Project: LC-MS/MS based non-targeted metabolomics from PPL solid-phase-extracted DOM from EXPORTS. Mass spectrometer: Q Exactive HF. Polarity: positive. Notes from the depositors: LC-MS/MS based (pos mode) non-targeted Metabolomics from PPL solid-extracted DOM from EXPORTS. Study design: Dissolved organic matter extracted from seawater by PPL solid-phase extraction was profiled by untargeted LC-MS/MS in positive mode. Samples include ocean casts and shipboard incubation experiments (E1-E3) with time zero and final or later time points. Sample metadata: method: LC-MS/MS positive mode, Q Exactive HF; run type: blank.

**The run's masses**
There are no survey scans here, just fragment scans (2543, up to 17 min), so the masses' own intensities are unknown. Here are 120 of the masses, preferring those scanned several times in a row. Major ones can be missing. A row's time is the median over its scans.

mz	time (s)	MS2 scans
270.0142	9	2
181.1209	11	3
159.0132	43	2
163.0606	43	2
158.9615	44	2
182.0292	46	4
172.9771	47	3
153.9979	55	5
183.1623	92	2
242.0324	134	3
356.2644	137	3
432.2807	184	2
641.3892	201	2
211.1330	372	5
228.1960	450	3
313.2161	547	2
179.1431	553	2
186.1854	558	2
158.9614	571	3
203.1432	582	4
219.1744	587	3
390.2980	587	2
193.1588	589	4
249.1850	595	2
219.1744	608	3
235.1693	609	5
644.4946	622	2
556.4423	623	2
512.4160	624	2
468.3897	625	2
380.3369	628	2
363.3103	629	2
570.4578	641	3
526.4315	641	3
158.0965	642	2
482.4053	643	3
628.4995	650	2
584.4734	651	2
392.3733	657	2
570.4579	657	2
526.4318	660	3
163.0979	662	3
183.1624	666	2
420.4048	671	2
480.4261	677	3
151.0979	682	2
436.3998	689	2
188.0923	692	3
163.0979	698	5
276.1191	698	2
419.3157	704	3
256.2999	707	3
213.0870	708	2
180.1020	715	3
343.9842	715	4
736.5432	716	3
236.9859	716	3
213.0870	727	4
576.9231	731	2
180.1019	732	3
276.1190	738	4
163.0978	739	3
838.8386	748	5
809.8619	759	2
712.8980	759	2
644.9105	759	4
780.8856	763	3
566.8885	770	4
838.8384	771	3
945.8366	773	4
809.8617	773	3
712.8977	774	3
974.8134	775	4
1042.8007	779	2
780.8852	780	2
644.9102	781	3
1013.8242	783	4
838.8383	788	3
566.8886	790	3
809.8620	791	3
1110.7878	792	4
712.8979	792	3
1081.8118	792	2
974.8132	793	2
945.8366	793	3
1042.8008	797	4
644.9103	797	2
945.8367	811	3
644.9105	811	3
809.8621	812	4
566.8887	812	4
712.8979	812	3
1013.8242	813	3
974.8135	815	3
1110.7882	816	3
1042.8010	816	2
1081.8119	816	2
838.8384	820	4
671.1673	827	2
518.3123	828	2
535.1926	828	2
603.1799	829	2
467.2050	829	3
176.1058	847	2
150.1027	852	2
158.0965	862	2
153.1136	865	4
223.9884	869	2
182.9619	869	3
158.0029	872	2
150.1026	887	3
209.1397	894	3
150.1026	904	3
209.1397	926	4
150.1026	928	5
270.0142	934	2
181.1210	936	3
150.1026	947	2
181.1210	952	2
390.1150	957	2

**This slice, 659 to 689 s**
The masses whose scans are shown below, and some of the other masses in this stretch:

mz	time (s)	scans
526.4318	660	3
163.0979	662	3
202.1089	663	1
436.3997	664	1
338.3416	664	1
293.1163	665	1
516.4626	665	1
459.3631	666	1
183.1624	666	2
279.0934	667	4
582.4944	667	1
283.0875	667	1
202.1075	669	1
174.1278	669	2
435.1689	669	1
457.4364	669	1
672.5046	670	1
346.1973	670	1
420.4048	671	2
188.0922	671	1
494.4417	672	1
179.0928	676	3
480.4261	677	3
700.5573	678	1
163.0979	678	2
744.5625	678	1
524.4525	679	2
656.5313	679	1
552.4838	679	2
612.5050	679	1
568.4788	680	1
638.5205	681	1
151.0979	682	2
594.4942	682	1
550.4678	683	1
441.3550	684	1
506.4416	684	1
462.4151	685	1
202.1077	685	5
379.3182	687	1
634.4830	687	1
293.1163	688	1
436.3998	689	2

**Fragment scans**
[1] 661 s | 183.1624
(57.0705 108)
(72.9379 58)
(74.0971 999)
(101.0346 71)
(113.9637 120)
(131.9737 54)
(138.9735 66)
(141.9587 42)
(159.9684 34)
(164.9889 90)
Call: No confident match or formula.

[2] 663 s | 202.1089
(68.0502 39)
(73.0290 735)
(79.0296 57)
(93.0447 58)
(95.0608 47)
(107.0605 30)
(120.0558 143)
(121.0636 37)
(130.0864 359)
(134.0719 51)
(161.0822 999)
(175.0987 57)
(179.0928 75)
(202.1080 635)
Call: Best ion formula, uncertain: C10H12N5+. The call may need more than this one scan. Estimated probability 0.84.
Peak assignments: 202.1080 C10H12N5+ precursor; 175.0987 C9H11N4+ (loss of HCN); 161.0822 C8H9N4+ (loss of C2H3N); 134.0719 C7H8N3+ (loss of C3H4N2); 120.0558 C6H6N3+ (loss of C4H6N2); 95.0608 C5H7N2+; 93.0447 C5H5N2+; 79.0296 C4H3N2+

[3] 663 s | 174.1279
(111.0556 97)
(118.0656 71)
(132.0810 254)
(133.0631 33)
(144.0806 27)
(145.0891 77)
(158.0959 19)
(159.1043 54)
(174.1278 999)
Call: [M+H]+ of C12H15N, probably 2,2,4-Trimethyl-1,2-dihydroquinoline, CC1=CC(C)(C)Nc2ccccc21. Estimated probability 0.84.
Peak assignments: 174.1278 C12H16N+ precursor; 159.1043 C11H13N+•; 145.0891 C10H11N+•; 144.0806 C10H10N+ (loss of C2H6); 132.0810 C9H10N+ (loss of C3H6); 118.0656 C8H8N+ (loss of C4H8)
Structure candidates for C12H15N [M+H]+, most likely first: 2,2,4-Trimethyl-1,2-dihydroquinoline, CC1=CC(C)(C)Nc2ccccc21 (0.84); none of these (0.16)

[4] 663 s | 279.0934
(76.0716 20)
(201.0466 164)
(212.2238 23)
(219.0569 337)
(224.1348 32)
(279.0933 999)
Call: [M+H]+ of C18H15OP: Triphenylphosphine oxide, O=P(c1ccccc1)(c1ccccc1)c1ccccc1.

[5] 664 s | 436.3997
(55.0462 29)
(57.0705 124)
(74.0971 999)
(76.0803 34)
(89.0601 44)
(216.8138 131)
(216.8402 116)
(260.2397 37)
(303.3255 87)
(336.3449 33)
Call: The ion is C24H54NO5+. Estimated probability 0.97. Likely class: Organooxygen compounds. This scan alone may not settle the call.
Peak assignments: 57.0705 C4H9+

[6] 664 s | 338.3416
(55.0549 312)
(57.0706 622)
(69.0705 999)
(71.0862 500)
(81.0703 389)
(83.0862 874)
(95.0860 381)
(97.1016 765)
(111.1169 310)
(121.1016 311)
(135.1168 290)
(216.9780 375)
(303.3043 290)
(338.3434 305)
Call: Likely formula C22H43NO ([M+H]+, ion C22H44NO+). Estimated probability 0.92.
Peak assignments: 338.3434 C22H44NO+ precursor; 135.1168 C10H15+; 121.1016 C9H13+; 111.1169 C8H15+; 97.1016 C7H13+; 95.0860 C7H11+; 83.0862 C6H11+; 81.0703 C6H9+; 71.0862 C5H11+; 69.0705 C5H9+; 57.0706 C4H9+; 55.0549 C4H7+

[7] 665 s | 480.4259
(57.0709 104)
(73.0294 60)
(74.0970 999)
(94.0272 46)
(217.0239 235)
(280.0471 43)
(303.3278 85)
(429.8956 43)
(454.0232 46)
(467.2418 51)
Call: Best ion formula, uncertain: C26H58NO6+. This scan alone may not settle the call. Estimated probability 0.85.
Peak assignments: 73.0294 C3H5O2+; 57.0709 C4H9+

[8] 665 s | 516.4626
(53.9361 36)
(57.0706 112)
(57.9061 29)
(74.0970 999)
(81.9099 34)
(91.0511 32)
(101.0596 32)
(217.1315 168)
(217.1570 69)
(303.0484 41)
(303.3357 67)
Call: Best ion formula, uncertain: C30H62NO5+. This scan alone may not settle the call. Estimated probability 0.81.
Peak assignments: 74.0970 C4H12N+; 57.0706 C4H9+

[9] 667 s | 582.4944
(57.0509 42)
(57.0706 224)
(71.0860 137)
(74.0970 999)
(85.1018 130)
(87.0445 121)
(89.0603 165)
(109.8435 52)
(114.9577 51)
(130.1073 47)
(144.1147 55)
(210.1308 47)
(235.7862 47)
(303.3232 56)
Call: Best ion formula, uncertain: C31H68NO8+. Estimated probability 0.66.
Peak assignments: 87.0445 C4H7O2+; 85.1018 C6H13+; 71.0860 C5H11+; 57.0706 C4H9+

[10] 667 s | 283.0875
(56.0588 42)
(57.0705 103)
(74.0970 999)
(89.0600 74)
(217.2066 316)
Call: Unknown.

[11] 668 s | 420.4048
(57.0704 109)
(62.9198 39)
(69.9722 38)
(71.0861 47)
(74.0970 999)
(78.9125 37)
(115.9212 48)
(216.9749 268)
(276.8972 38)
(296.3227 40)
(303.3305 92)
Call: Unassigned.

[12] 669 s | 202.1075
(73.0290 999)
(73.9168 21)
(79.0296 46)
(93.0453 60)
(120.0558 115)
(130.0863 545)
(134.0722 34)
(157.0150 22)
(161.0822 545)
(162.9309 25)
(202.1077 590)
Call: Unassigned.

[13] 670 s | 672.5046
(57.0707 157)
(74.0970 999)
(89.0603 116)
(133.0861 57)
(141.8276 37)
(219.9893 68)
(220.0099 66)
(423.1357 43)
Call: Candidate ion formulas, none certain: C37H70NO9+, score 0.64. Assuming C37H70NO9+: fragment formulas: 220.0099 C6H6NO8+, 74.0970 C4H12N+, 57.0707 C4H9+.

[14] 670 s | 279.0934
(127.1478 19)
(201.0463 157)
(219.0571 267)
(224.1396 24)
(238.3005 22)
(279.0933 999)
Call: [M+H]+ of C18H15OP: Triphenylphosphine oxide, O=P(c1ccccc1)(c1ccccc1)c1ccccc1.

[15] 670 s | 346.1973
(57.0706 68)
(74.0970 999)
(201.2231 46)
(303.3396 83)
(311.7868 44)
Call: Candidate ion formulas, none certain: C15H28N3O6+, score 0.15.

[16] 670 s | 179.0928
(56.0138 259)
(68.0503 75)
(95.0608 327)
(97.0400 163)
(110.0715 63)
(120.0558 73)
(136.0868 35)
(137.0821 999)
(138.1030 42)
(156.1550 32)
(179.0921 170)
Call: Likely formula C8H10N4O ([M+H]+, ion C8H11N4O+). Estimated probability 0.88.
Peak assignments: 179.0921 C8H11N4O+ precursor; 137.0821 C6H9N4+ (loss of C2H2O); 120.0558 C6H6N3+ (loss of C2H5NO); 110.0715 C5H8N3+ (loss of C3H3NO); 97.0400 C4H5N2O+ (loss of C4H6N2); 95.0608 C5H7N2+ (loss of C3H4N2O); 68.0503 C4H6N+; 56.0138 C2H2NO+

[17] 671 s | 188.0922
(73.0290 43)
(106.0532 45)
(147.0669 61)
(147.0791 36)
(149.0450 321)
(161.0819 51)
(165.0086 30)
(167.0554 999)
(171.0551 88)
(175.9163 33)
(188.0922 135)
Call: Likely siloxane background ion. Estimated probability 0.95.

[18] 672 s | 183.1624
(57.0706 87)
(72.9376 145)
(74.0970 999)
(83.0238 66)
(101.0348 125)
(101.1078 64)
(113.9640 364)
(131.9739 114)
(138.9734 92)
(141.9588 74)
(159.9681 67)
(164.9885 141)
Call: Not annotated.

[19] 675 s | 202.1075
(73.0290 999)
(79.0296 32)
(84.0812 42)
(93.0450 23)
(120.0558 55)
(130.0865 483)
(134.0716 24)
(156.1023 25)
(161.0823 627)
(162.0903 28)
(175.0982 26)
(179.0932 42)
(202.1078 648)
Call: The ion is C9H16NO4+. This scan alone may not settle the call. Estimated probability 0.97.
Peak assignments: 202.1078 C9H16NO4+ precursor; 161.0823 C7H13O4+ (loss of C2H3N); 130.0865 C6H12NO2+ (loss of C3H4O2); 84.0812 C5H10N+; 73.0290 C3H5O2+

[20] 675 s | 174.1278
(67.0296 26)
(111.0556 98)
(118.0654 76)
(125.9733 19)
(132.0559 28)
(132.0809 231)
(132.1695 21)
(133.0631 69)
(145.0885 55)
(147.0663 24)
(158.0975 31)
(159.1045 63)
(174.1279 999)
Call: [M+H]+ of C12H15N, probably 2,2,4-Trimethyl-1,2-dihydroquinoline, CC1=CC(C)(C)Nc2ccccc21. Estimated probability 0.83.
Peak assignments: 174.1279 C12H16N+ precursor; 159.1045 C11H13N+•; 158.0975 C11H12N+ (loss of CH4); 145.0885 C10H11N+•; 132.0809 C9H10N+ (loss of C3H6); 118.0654 C8H8N+ (loss of C4H8)
Structure candidates for C12H15N [M+H]+, most likely first: 2,2,4-Trimethyl-1,2-dihydroquinoline, CC1=CC(C)(C)Nc2ccccc21 (0.83); none of these (0.17)

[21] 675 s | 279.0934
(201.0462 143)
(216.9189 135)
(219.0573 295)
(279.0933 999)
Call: [M+H]+ of C18H15OP: Triphenylphosphine oxide, O=P(c1ccccc1)(c1ccccc1)c1ccccc1.

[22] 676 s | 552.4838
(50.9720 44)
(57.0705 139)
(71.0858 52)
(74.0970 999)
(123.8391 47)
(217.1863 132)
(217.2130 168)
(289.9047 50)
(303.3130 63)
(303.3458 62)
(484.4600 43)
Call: Not annotated.

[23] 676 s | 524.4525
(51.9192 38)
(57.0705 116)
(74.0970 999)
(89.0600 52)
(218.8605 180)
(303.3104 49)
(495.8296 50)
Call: The ion is C28H62NO7+. This scan alone may not settle the call. Estimated probability 0.97.
Peak assignments: 57.0705 C4H9+

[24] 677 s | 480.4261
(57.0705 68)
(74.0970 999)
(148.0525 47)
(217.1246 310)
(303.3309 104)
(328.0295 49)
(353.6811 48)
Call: The ion is C26H58NO6+. This scan alone may not settle the call. Estimated probability 0.96.
Peak assignments: 57.0705 C4H9+

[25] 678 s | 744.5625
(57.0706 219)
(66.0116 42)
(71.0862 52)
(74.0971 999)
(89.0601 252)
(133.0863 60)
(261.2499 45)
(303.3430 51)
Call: Best ion formula, uncertain: C41H78NO10+. The call may need more than this one scan. Estimated probability 0.63.
Peak assignments: 71.0862 C5H11+; 57.0706 C4H9+

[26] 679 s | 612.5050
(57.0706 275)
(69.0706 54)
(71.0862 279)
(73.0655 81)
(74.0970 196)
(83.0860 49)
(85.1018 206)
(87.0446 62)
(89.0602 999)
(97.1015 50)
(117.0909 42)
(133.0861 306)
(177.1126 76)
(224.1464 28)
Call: [M+NH4]+ of C32H66O9; a weak lead is CCCCCCCCCCCCOCCOCCOCCOCCOCCOCCOCCOCCOCCCC or something close to it. Estimated probability 0.64.
Peak assignments: 117.0909 C6H13O2+; 97.1015 C7H13+; 87.0446 C4H7O2+; 85.1018 C6H13+; 83.0860 C6H11+; 73.0655 C4H9O+; 71.0862 C5H11+; 69.0706 C5H9+; 57.0706 C4H9+

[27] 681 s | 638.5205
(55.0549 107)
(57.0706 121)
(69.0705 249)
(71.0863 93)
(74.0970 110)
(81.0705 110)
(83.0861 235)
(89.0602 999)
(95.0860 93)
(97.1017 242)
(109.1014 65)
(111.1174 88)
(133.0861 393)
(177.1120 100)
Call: [M+NH4]+ of C34H68O9; a weak lead is CCCCCCCCC=CCCCCCCCCOCCOCCOCCOCCOCCOCCOCCOCCO or something close to it. Estimated probability 0.53.
Peak assignments: 111.1174 C8H15+; 109.1014 C8H13+; 97.1017 C7H13+; 95.0860 C7H11+; 83.0861 C6H11+; 81.0705 C6H9+; 71.0863 C5H11+; 69.0705 C5H9+; 57.0706 C4H9+; 55.0549 C4H7+

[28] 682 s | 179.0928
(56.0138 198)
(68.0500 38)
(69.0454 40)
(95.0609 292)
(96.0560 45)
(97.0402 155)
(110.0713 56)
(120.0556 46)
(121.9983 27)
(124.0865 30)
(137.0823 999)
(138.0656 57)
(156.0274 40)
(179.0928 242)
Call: Likely formula C8H10N4O ([M+H]+, ion C8H11N4O+). Estimated probability 0.89.
Peak assignments: 179.0928 C8H11N4O+ precursor; 137.0823 C6H9N4+ (loss of C2H2O); 120.0556 C6H6N3+ (loss of C2H5NO); 110.0713 C5H8N3+ (loss of C3H3NO); 97.0402 C4H5N2O+ (loss of C4H6N2); 96.0560 C4H6N3+ (loss of C4H5NO); 95.0609 C5H7N2+ (loss of C3H4N2O); 69.0454 C3H5N2+; 56.0138 C2H2NO+
Structure candidates for C8H10N4O [M+H]+, most likely first: 5-methyl-3-[(4-methylpyrazol-1-yl)methyl]-1,2,4-oxadiazole, Cc1cnn(Cc2noc(C)n2)c1 (0.11); 5-methyl-3-[(5-methylpyrazol-1-yl)methyl]-1,2,4-oxadiazole, Cc1nc(Cn2nccc2C)no1 (0.05); 5-methyl-3-[(3-methylpyrazol-1-yl)methyl]-1,2,4-oxadiazole, Cc1ccn(Cc2noc(C)n2)n1 (0.04); none of these (0.80)

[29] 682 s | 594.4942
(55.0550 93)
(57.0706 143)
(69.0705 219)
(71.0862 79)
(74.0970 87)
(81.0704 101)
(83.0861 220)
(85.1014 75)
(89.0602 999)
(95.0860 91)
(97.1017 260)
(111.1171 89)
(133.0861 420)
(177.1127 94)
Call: [M+NH4]+ of C32H64O8; a weak lead is CCCCCCCCC=CCCCCCCCCOCCOCCOCCOCCOCCOCCOCCO or something close to it. Estimated probability 0.61.
Peak assignments: 111.1171 C8H15+; 97.1017 C7H13+; 95.0860 C7H11+; 85.1014 C6H13+; 83.0861 C6H11+; 81.0704 C6H9+; 71.0862 C5H11+; 69.0705 C5H9+; 57.0706 C4H9+; 55.0550 C4H7+

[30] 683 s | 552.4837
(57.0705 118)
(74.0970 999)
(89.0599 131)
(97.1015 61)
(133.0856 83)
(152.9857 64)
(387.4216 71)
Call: Best ion formula, uncertain: C30H66NO7+. The call may need more than this one scan. Estimated probability 0.76.
Peak assignments: 97.1015 C7H13+; 57.0705 C4H9+

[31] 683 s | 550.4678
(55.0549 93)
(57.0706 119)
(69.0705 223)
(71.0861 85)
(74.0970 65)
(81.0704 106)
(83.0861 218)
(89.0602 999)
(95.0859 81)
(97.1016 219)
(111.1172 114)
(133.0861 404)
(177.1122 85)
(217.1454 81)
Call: [M+NH4]+ of C30H60O7; a weak lead is CCCCCCCCC=CCCCCCCCCOCCOCCOCCOCCOCCOCCO or something close to it. Estimated probability 0.63.
Peak assignments: 111.1172 C8H15+; 97.1016 C7H13+; 95.0859 C7H11+; 83.0861 C6H11+; 81.0704 C6H9+; 71.0861 C5H11+; 69.0705 C5H9+; 57.0706 C4H9+; 55.0549 C4H7+

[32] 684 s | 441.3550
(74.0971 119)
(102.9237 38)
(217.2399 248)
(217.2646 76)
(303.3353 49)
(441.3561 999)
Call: The ion is C24H50NaO5+. This ion alone may not settle the call.

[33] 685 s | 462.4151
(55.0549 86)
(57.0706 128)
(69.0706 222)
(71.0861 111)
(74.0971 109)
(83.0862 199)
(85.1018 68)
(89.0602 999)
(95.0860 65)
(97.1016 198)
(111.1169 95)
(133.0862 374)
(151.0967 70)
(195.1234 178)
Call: [M+NH4]+ of C26H52O5; a weak lead is 2-[2-[2-(2-octadec-9-enoxyethoxy)ethoxy]ethoxy]ethanol, CCCCCCCCC=CCCCCCCCCOCCOCCOCCOCCO or something close to it. Estimated probability 0.63.
Peak assignments: 195.1234 C8H19O5+; 151.0967 C6H15O4+; 111.1169 C8H15+; 97.1016 C7H13+; 95.0860 C7H11+; 85.1018 C6H13+; 83.0862 C6H11+; 71.0861 C5H11+; 69.0706 C5H9+; 57.0706 C4H9+; 55.0549 C4H7+

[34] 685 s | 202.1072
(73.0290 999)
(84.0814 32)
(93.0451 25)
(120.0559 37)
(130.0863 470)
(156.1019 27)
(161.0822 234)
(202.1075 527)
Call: The ion is C9H16NO4+. This scan alone may not settle the call. Estimated probability 0.97.
Peak assignments: 202.1075 C9H16NO4+ precursor; 161.0822 C7H13O4+ (loss of C2H3N); 130.0863 C6H12NO2+ (loss of C3H4O2); 73.0290 C3H5O2+

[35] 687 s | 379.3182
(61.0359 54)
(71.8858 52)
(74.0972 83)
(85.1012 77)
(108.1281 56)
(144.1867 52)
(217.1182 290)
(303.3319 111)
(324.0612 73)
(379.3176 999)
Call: No confident match or formula.

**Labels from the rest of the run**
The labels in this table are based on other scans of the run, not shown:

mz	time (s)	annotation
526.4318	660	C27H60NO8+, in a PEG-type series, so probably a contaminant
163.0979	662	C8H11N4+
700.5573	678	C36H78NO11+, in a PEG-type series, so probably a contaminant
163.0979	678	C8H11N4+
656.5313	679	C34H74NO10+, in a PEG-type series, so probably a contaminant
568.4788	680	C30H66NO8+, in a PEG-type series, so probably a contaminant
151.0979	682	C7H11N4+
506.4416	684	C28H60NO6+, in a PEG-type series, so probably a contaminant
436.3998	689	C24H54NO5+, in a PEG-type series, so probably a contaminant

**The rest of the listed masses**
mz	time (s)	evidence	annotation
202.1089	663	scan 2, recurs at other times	tentatively C10H12N5+ (perhaps background, or a peak's tail)
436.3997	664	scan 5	probably C24H54NO5+, in a PEG-type series, so probably a contaminant
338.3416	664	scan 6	probably C22H43NO [M+H]+
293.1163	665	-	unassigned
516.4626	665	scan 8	tentatively C30H62NO5+
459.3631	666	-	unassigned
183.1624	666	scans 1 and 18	unassigned
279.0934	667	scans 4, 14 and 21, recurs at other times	likely Triphenylphosphine oxide, C18H15OP [M+H]+, usually a lab contaminant (perhaps background, or a peak's tail)
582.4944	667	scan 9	tentatively C31H68NO8+
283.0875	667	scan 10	unassigned
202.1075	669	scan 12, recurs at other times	unassigned (perhaps background, or a peak's tail)
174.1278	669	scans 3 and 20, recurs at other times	likely 2,2,4-Trimethyl-1,2-dihydroquinoline, C12H15N [M+H]+, usually a lab contaminant (perhaps background, or a peak's tail)
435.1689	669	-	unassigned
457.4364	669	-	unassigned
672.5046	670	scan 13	unassigned
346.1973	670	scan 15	unassigned
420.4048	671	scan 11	unassigned
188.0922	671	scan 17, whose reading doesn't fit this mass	unassigned
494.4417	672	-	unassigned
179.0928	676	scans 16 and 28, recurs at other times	probably C8H10N4O [M+H]+ (perhaps background, or a peak's tail)
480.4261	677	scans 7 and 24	tentatively C26H58NO6+, in a PEG-type series, so probably a contaminant
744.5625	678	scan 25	tentatively C41H78NO10+
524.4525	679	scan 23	probably C28H62NO7+, in a PEG-type series, so probably a contaminant
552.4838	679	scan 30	tentatively C30H66NO7+
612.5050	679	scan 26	tentatively CCCCCCCCCCCCOCCOCCOCCOCCOCCOCCOCCOCCOCCCC or an isomer, C32H66O9 [M+NH4]+, usually a lab contaminant
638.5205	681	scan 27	tentatively CCCCCCCCC=CCCCCCCCCOCCOCCOCCOCCOCCOCCOCCOCCO or an isomer, C34H68O9 [M+NH4]+, usually a lab contaminant
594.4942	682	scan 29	tentatively CCCCCCCCC=CCCCCCCCCOCCOCCOCCOCCOCCOCCOCCO or an isomer, C32H64O8 [M+NH4]+, usually a lab contaminant
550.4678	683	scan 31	tentatively CCCCCCCCC=CCCCCCCCCOCCOCCOCCOCCOCCOCCO or an isomer, C30H60O7 [M+NH4]+, usually a lab contaminant
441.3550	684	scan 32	probably C24H50NaO5+
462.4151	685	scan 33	tentatively 2-[2-[2-(2-octadec-9-enoxyethoxy)ethoxy]ethoxy]ethanol or an isomer, C26H52O5 [M+NH4]+, usually a lab contaminant
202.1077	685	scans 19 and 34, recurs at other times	probably C9H16NO4+ (perhaps background, or a peak's tail)
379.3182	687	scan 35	unassigned
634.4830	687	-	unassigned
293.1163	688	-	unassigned